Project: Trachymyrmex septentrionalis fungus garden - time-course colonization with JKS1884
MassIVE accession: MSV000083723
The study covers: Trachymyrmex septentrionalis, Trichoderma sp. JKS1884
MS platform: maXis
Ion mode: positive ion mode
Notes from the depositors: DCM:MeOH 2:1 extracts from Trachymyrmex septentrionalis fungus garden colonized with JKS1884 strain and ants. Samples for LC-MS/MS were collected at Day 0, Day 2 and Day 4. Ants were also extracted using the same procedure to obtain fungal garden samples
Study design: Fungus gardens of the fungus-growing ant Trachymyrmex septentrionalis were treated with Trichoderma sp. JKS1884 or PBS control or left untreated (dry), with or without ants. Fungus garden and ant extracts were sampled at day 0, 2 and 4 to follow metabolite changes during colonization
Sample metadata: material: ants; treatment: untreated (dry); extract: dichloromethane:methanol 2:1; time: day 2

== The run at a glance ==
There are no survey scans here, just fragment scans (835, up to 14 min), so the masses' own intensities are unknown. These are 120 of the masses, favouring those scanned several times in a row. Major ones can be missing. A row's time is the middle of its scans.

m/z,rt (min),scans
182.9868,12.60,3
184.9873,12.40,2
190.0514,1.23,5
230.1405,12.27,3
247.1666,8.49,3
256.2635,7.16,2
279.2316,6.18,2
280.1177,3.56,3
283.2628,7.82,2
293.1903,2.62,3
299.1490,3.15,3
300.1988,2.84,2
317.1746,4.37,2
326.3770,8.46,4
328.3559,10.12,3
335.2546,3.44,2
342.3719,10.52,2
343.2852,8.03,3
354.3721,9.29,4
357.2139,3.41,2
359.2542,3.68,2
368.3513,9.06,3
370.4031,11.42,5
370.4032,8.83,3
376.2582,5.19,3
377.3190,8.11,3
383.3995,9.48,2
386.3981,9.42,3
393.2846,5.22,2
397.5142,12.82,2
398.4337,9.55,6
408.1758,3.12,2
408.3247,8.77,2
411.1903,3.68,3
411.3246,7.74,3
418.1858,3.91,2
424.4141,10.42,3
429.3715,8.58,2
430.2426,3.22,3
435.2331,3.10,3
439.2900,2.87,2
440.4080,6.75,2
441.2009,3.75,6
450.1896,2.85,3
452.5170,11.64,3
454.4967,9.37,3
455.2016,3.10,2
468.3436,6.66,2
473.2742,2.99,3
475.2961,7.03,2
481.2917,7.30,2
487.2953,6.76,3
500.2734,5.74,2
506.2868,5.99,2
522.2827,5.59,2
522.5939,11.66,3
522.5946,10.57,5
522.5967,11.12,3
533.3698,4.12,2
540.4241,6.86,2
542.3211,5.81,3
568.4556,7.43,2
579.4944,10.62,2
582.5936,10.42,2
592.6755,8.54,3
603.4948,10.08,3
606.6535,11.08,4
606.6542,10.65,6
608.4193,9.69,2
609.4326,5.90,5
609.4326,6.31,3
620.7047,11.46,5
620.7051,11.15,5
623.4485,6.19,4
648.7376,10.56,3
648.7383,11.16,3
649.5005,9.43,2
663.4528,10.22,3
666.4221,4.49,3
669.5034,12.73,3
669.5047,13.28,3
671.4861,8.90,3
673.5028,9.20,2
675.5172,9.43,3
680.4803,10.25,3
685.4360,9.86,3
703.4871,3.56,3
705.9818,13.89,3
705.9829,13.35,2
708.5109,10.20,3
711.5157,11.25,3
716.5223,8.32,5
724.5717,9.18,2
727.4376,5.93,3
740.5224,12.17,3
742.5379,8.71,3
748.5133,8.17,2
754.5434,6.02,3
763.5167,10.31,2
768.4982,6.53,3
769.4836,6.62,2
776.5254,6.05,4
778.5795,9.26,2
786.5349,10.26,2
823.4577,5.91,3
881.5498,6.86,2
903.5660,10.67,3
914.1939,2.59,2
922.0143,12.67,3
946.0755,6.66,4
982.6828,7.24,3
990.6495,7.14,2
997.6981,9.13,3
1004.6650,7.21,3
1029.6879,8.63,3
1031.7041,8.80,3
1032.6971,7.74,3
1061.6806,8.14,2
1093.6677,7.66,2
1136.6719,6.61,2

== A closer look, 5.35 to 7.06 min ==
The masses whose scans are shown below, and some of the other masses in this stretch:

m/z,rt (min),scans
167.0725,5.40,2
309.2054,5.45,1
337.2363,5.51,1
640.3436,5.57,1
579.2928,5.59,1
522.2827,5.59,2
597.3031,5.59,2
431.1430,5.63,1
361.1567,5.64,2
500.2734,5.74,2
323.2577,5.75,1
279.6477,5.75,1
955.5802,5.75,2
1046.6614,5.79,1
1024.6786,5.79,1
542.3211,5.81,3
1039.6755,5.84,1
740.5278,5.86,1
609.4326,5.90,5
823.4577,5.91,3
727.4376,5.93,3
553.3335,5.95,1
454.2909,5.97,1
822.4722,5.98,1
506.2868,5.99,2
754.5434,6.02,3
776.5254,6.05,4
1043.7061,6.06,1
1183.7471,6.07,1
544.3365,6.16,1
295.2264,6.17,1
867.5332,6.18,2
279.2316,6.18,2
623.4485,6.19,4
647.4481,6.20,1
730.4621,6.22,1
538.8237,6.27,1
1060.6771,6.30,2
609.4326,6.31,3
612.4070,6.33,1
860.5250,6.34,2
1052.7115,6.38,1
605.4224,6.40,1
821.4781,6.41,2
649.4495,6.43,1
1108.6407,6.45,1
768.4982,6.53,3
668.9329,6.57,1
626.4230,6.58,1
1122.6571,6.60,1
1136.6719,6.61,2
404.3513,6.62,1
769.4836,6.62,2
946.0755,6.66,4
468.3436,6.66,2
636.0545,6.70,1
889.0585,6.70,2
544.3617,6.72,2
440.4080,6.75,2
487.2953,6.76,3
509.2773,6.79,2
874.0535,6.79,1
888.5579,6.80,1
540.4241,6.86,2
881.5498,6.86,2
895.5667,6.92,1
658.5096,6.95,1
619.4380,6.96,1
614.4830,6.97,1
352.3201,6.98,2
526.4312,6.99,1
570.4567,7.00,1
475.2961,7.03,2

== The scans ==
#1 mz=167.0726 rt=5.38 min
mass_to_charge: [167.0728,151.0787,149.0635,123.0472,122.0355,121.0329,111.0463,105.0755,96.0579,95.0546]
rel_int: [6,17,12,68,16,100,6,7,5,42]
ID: Precursor loses H2O to 149.0635, C2H6O to 121.0329. Formula: undetermined. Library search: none.

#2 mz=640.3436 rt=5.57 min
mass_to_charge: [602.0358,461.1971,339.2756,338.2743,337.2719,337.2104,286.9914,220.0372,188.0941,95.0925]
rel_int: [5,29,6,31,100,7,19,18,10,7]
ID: Tentative composition C29H55NO12P+. A better scan would help confirm this.

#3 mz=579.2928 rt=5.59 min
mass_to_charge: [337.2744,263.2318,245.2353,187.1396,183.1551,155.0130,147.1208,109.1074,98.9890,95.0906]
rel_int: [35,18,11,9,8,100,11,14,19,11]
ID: Tentative composition C27H48O11P+. Another ion of the same compound would help confirm this.
Peaks:
- 337.2744: C21H37O3+

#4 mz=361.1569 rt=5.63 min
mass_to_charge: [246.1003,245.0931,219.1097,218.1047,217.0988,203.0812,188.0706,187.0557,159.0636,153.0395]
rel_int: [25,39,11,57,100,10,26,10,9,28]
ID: C19H24N2O3S, [M+H]+: Fusaperazine E or an isomer (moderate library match). CSC1C(=O)N(C)C(=Cc2ccc(OCC=C(C)C)cc2)C(=O)N1C.
Peaks:
- 188.0706: C11H10NO2+
- 217.0988: C12H13N2O2+
- 218.1047: C12H14N2O2+•
- 245.0931: C13H13N2O3+
- 246.1003: C13H14N2O3+•

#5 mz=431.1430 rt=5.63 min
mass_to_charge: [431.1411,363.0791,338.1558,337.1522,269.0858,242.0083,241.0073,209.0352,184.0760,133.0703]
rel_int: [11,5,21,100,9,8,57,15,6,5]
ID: Tentative composition C20H28N2NaO3S2+.

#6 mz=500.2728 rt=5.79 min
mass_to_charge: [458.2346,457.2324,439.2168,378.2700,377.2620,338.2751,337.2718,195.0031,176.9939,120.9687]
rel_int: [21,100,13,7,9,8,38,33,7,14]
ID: Composition C23H44NNaO7P+; not identified further.
Peaks:
- 120.9687: C2H2O4P+
- 176.9939: C3H7NaO5P+
- 195.0031: C3H9NaO6P+
- 337.2718: C19H38NaO3+
- 457.2324: C21H39NaO7P+ (loss of C2H5N)

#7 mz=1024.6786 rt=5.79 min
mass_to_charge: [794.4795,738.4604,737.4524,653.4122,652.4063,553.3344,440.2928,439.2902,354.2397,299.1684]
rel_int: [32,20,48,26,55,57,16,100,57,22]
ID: Tentative composition C49H90N11O12+.

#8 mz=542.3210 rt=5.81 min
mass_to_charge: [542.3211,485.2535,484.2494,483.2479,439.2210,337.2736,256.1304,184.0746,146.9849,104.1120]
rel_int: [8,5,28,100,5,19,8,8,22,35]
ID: C26H50NNaO7P+; most likely C26H50NO7P as [M+Na]+. No structure assigned.
Peaks:
- 146.9849: C4H4O4P+
- 483.2479: C23H41NaO7P+ (loss of C3H9N)
- 542.3211: C26H50NNaO7P+ (precursor)

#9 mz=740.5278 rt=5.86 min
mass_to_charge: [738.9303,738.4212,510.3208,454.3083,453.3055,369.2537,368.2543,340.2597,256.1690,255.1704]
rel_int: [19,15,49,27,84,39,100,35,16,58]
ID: C37H70N7O8+; most likely C37H69N7O8 as [M+H]+. No structure assigned. Likely class: Polypeptides.
Peaks:
- 453.3055: C18H41N6O7+
- 510.3208: C26H44N3O7+

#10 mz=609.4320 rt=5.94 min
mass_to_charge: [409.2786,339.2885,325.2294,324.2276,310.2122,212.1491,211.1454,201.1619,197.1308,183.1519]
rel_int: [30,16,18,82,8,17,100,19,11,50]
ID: C31H57N6O6+; most likely C31H56N6O6 as [M+H]+. No structure assigned.
Ranked candidates for C31H56N6O6 [M+H]+:
- CCC(C)C(NC(=O)C1CCCN1)C(=O)NC(CC(C)C)C(=O)NC(C)(C)C(=O)N1CCCC1C(=O)NC(CO)C(C)C 13%
- not listed 87%
Peaks:
- 197.1308: C10H17N2O2+
- 201.1619: C10H21N2O2+
- 211.1454: C11H19N2O2+
- 339.2885: C17H35N6O+
- 409.2786: C16H37N6O6+

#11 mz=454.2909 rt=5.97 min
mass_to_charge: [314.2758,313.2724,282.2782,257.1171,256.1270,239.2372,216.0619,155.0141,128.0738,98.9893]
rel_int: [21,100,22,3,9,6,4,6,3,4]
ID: Level 3: LPE 16:0 | C21H44NO7P | [M+H]+.
Peaks:
- 239.2372: C16H31O+

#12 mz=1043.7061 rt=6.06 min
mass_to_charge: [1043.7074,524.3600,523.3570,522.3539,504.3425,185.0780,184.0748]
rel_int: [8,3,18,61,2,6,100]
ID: Composition C52H105N2O14P2+; not identified further. Likely class: Glycerophospholipids.
Peaks:
- 184.0748: C5H15NO4P+
- 1043.7074: C52H105N2O14P2+ (precursor)

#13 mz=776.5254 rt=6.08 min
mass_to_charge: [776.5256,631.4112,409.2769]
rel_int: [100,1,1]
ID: [M+Na]+ of C38H71N7O8; a weak lead is Hypocrin NPDG C, CCCCCCCC(=O)NC(C)(C)C(=O)NCC(=O)NC(CC(C)C)C(=O)NC(C)(C)C(=O)NCC(=O)NC(C(=O)NC(CO)CC(C)C)C(C)CC or something close to it. Another ion of the same compound would help confirm this.

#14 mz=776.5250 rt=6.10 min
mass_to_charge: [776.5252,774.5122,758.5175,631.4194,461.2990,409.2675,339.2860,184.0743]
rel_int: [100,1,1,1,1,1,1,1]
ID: [M+H]+ of PC 36:7, C44H74NO8P (rule-based lipid annotation).
Peaks:
- 184.0743: C5H15NO4P+
- 758.5175: C44H73NO7P+ (loss of H2O)
- 776.5252: C44H75NO8P+ (precursor)

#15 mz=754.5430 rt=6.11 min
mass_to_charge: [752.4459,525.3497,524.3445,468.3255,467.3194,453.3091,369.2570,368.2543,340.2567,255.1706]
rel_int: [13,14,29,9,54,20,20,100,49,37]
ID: Appears at about the same time as scan 13, and together they fit one molecule, C38H71N7O8, as [M+Na]+ there and [M+H]+ here. [M+H]+ of C38H71N7O8; a weak lead is Hypocrin NPDG C, CCCCCCCC(=O)NC(C)(C)C(=O)NCC(=O)NC(CC(C)C)C(=O)NC(C)(C)C(=O)NCC(=O)NC(C(=O)NC(CO)CC(C)C)C(C)CC or something close to it.
Peaks:
- 255.1706: C13H23N2O3+
- 340.2567: C13H34N5O5+
- 453.3091: C23H41N4O5+
- 467.3194: C19H43N6O7+

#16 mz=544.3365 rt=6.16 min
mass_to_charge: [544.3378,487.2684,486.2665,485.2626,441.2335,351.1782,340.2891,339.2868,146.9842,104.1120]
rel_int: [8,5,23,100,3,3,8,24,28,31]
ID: Composition C26H52NNaO7P+; not identified further.

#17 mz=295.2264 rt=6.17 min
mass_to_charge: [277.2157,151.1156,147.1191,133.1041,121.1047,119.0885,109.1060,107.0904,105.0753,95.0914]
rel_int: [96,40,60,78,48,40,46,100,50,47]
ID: Composition C18H31O3+; not identified further. A better scan would help confirm this. Much of the strong signal is not assigned to this ion.

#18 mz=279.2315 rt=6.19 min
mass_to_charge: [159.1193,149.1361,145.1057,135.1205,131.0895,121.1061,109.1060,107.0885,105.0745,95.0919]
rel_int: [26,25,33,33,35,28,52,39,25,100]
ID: Composition C18H31O2+; not identified further. A better scan would help confirm this. Much of the strong signal is not assigned to this ion.

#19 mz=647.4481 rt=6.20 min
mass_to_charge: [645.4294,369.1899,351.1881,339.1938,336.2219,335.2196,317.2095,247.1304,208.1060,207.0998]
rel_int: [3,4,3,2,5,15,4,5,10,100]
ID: Tentative composition C36H64NaO8+.
Peaks:
- 207.0998: C10H16NaO3+
- 247.1304: C13H20NaO3+
- 335.2196: C18H32NaO4+

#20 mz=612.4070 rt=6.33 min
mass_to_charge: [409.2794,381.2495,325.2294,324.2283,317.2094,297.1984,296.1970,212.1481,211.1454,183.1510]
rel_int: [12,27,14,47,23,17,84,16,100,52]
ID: Composition C29H54N7O7+; not identified further.
Peaks:
- 183.1510: C10H19N2O+
- 211.1454: C11H19N2O2+
- 409.2794: C16H37N6O6+

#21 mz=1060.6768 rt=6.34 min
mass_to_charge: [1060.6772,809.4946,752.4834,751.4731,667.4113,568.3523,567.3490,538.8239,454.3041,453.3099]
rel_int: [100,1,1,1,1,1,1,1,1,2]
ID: Tentative composition C50H91N11NaO12+. Another ion of the same compound would help confirm this.

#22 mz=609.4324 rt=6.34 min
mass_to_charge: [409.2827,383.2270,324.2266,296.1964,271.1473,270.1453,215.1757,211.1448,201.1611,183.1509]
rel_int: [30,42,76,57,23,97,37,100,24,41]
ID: C31H57N6O6+; most likely C31H56N6O6 as [M+H]+. No structure assigned. A better scan would help confirm this.
Peaks:
- 183.1509: C10H19N2O+
- 201.1611: C10H21N2O2+
- 211.1448: C11H19N2O2+
- 215.1757: C11H23N2O2+
- 270.1453: C12H20N3O4+
- 324.2266: C12H30N5O5+
- 409.2827: C21H37N4O4+

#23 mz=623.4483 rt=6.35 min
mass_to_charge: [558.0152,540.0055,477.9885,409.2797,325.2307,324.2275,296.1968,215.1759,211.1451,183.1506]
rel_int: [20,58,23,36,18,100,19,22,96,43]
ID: [M+H]+ of C32H58N6O6; a weak lead is CCC(C)C(NC(=O)C1CCCN1)C(=O)NC(CC(C)C)C(=O)NC(C)(C)C(=O)N1CCCC1C(=O)NC(CO)CC(C)C or something close to it.
Ranked candidates for C32H58N6O6 [M+H]+:
- CCC(C)C(NC(=O)C1CCCN1)C(=O)NC(CC(C)C)C(=O)NC(C)(C)C(=O)N1CCCC1C(=O)NC(CO)CC(C)C 20%
- not listed 80%
Peaks:
- 183.1506: C10H19N2O+
- 211.1451: C11H19N2O2+
- 215.1759: C11H23N2O2+
- 409.2797: C16H37N6O6+

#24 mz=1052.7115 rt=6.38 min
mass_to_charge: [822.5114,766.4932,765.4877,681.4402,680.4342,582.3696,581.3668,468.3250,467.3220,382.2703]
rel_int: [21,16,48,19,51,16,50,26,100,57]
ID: [M+H]+ of C51H93N11O12; a weak lead is CCCCCCCC(=O)NC(C)(CC)C(=O)NCC(=O)NC(C(=O)NC(C)(C)C(=O)NCC(=O)NCC(=O)NC(C(=O)NC(C)(C)C(=O)NCC(=O)NC(C(=O)NC(CO)CC(C)C)C(C)CC)C(C)C)C(C)C or something close to it.
Ranked candidates for C51H93N11O12 [M+H]+:
- CCCCCCCC(=O)NC(C)(CC)C(=O)NCC(=O)NC(C(=O)NC(C)(C)C(=O)NCC(=O)NCC(=O)NC(C(=O)NC(C)(C)C(=O)NCC(=O)NC(C(=O)NC(CO)CC(C)C)C(C)CC)C(C)C)C(C)C 31%
- Hypocrin NPDG G, CCCCCCCC(=O)NC(C)(C)C(=O)NCC(=O)NC(CC(C)C)C(=O)NC(C)(C)C(=O)NCC(=O)NCC(=O)NC(C(=O)NC(C)(C)C(=O)NCC(=O)NC(C(=O)NC(CO)CC(C)C)C(C)CC)C(C)C 4%
- not listed 65%

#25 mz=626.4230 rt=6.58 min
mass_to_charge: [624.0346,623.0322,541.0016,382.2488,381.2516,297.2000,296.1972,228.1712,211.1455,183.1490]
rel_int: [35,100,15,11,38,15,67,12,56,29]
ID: Tentative composition C30H56N7O7+.
Ranked candidates for C30H55N7O7 [M+H]+:
- CC(C)CC(CO)NC(=O)C(CCC(N)=O)NC(=O)C(C)(C)NC(=O)C(C)(C)NC(=O)C(CC(C)C)NC(=O)C1CCCN1 (in silico) 10%
- not listed 90%
Peaks:
- 211.1455: C11H19N2O2+
- 228.1712: C11H22N3O2+
- 296.1972: C15H26N3O3+
- 381.2516: C19H33N4O4+

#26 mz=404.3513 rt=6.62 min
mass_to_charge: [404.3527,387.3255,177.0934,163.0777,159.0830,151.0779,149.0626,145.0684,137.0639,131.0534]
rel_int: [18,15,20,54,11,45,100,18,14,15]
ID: The ion is best explained as C26H46NO2+.
Peaks:
- 387.3255: C26H43O2+ (loss of NH3)
- 404.3527: C26H46NO2+ (precursor)

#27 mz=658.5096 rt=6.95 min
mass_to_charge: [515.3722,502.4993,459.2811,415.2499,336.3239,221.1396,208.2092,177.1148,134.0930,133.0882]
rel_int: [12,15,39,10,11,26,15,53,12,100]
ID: Tentative composition C33H72NO11+.

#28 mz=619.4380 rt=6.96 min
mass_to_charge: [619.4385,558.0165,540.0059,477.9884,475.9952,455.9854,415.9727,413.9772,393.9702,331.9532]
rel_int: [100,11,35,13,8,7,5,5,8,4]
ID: Tentative composition C31H64NaO10+. Another ion of the same compound would help confirm this.

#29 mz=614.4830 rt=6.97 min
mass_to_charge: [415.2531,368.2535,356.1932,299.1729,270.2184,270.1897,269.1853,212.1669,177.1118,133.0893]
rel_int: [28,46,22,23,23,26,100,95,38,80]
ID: Tentative composition C31H68NO10+. A better scan would help confirm this.

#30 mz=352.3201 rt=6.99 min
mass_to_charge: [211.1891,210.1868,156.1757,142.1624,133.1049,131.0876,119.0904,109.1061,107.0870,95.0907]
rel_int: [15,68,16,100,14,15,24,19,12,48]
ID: Composition C22H42NO2+; not identified further. A better scan would help confirm this. Much of the strong signal is not assigned to this ion.

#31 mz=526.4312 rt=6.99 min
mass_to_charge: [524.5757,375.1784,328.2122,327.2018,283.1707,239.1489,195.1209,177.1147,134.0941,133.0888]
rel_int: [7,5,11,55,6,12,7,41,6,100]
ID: Composition C27H60NO8+; not identified further.
Peaks:
- 239.1489: C10H23O6+
- 327.2018: C14H31O8+

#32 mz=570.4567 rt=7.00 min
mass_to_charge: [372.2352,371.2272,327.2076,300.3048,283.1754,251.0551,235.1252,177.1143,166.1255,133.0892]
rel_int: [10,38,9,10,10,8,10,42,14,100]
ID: Tentative composition C29H64NO9+.
Peaks:
- 283.1754: C12H27O7+
- 371.2272: C16H35O9+

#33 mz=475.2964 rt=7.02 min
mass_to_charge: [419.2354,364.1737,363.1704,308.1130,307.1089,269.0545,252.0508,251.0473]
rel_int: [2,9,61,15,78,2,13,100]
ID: C28H44O4P+; most likely C28H43O4P as [M+H]+. No structure assigned.
Peaks:
- 251.0473: C12H12O4P+
- 307.1089: C16H20O4P+

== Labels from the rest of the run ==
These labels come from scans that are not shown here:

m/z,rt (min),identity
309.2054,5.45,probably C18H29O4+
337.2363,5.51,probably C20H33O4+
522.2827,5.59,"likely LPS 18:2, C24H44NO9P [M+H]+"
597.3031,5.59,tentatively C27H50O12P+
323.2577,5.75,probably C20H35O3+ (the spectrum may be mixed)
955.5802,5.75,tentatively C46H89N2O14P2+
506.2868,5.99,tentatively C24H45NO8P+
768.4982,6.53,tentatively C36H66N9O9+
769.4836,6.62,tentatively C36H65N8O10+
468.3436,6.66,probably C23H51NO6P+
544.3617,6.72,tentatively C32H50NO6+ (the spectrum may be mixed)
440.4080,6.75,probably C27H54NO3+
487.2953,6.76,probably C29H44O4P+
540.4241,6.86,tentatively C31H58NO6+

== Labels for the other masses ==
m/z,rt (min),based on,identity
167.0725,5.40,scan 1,not assigned
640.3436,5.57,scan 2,tentatively C29H55NO12P+
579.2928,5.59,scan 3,tentatively C27H48O11P+
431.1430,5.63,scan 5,tentatively C20H28N2NaO3S2+
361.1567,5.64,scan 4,"tentatively Fusaperazine E or an isomer, C19H24N2O3S [M+H]+"
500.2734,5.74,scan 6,C23H44NNaO7P+
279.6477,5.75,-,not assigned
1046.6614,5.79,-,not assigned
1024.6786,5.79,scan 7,tentatively C49H90N11O12+
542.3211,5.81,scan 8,probably C26H50NO7P [M+Na]+
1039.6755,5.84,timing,probably [2M+H]+ of the molecule that gives 542.3211 (C26H50NO7P)
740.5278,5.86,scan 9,probably C37H69N7O8 [M+H]+
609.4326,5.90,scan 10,probably C31H56N6O6 [M+H]+
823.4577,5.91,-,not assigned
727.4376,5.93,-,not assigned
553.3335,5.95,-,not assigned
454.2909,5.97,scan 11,"LPE 16:0, C21H44NO7P [M+H]+"
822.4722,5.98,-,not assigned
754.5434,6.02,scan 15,"tentatively Hypocrin NPDG C or an isomer, C38H71N7O8 [M+H]+"
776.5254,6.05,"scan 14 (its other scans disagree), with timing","PC 36:7, C44H74NO8P [M+H]+, though it may just be [M+Na]+ of the molecule that gives 754.5434 (tentatively Hypocrin NPDG C or an isomer)"
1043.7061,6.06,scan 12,C52H105N2O14P2+
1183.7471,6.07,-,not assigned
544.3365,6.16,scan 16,probably C26H52NNaO7P+
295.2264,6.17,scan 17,probably C18H31O3+ (the spectrum may be mixed)
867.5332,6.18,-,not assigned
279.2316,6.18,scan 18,probably C18H31O2+ (the spectrum may be mixed)
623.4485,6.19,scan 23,"tentatively CCC(C)C(NC(=O)C1CCCN1)C(=O)NC(CC(C)C)C(=O)NC(C)(C)C(=O)N1CCCC1C(=O)NC(CO)CC(C)C or an isomer, C32H58N6O6 [M+H]+"
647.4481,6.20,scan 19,tentatively C36H64NaO8+
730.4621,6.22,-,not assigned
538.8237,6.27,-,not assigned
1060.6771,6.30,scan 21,tentatively C50H91N11NaO12+
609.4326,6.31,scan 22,probably C31H56N6O6 [M+H]+
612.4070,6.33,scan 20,C29H54N7O7+
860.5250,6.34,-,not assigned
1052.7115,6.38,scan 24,"tentatively CCCCCCCC(=O)NC(C)(CC)C(=O)NCC(=O)NC(C(=O)NC(C)(C)C(=O)NCC(=O)NCC(=O)NC(C(=O)NC(C)(C)C(=O)NCC(=O)NC(C(=O)NC(CO)CC(C)C)C(C)CC)C(C)C)C(C)C or an isomer, C51H93N11O12 [M+H]+"
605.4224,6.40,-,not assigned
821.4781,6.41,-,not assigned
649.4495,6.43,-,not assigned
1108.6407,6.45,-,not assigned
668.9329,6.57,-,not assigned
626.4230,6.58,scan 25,tentatively C30H56N7O7+
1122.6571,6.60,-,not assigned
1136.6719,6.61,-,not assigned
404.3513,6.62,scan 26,C26H46NO2+
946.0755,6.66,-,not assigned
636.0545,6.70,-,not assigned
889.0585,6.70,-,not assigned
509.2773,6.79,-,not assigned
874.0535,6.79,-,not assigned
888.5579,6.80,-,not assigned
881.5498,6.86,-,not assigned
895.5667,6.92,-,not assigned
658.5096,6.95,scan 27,tentatively C33H72NO11+
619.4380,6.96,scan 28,tentatively C31H64NaO10+
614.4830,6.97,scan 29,tentatively C31H68NO10+
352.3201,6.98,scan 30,probably C22H42NO2+ (the spectrum may be mixed)
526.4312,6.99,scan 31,C27H60NO8+
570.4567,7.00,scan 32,tentatively C29H64NO9+
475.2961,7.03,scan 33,probably C28H43O4P [M+H]+

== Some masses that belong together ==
- At 5.81 min, 2 masses probably come from one molecule, C26H50NO7P: 542.3211 [M+Na]+ and 1039.6755 [2M+H]+.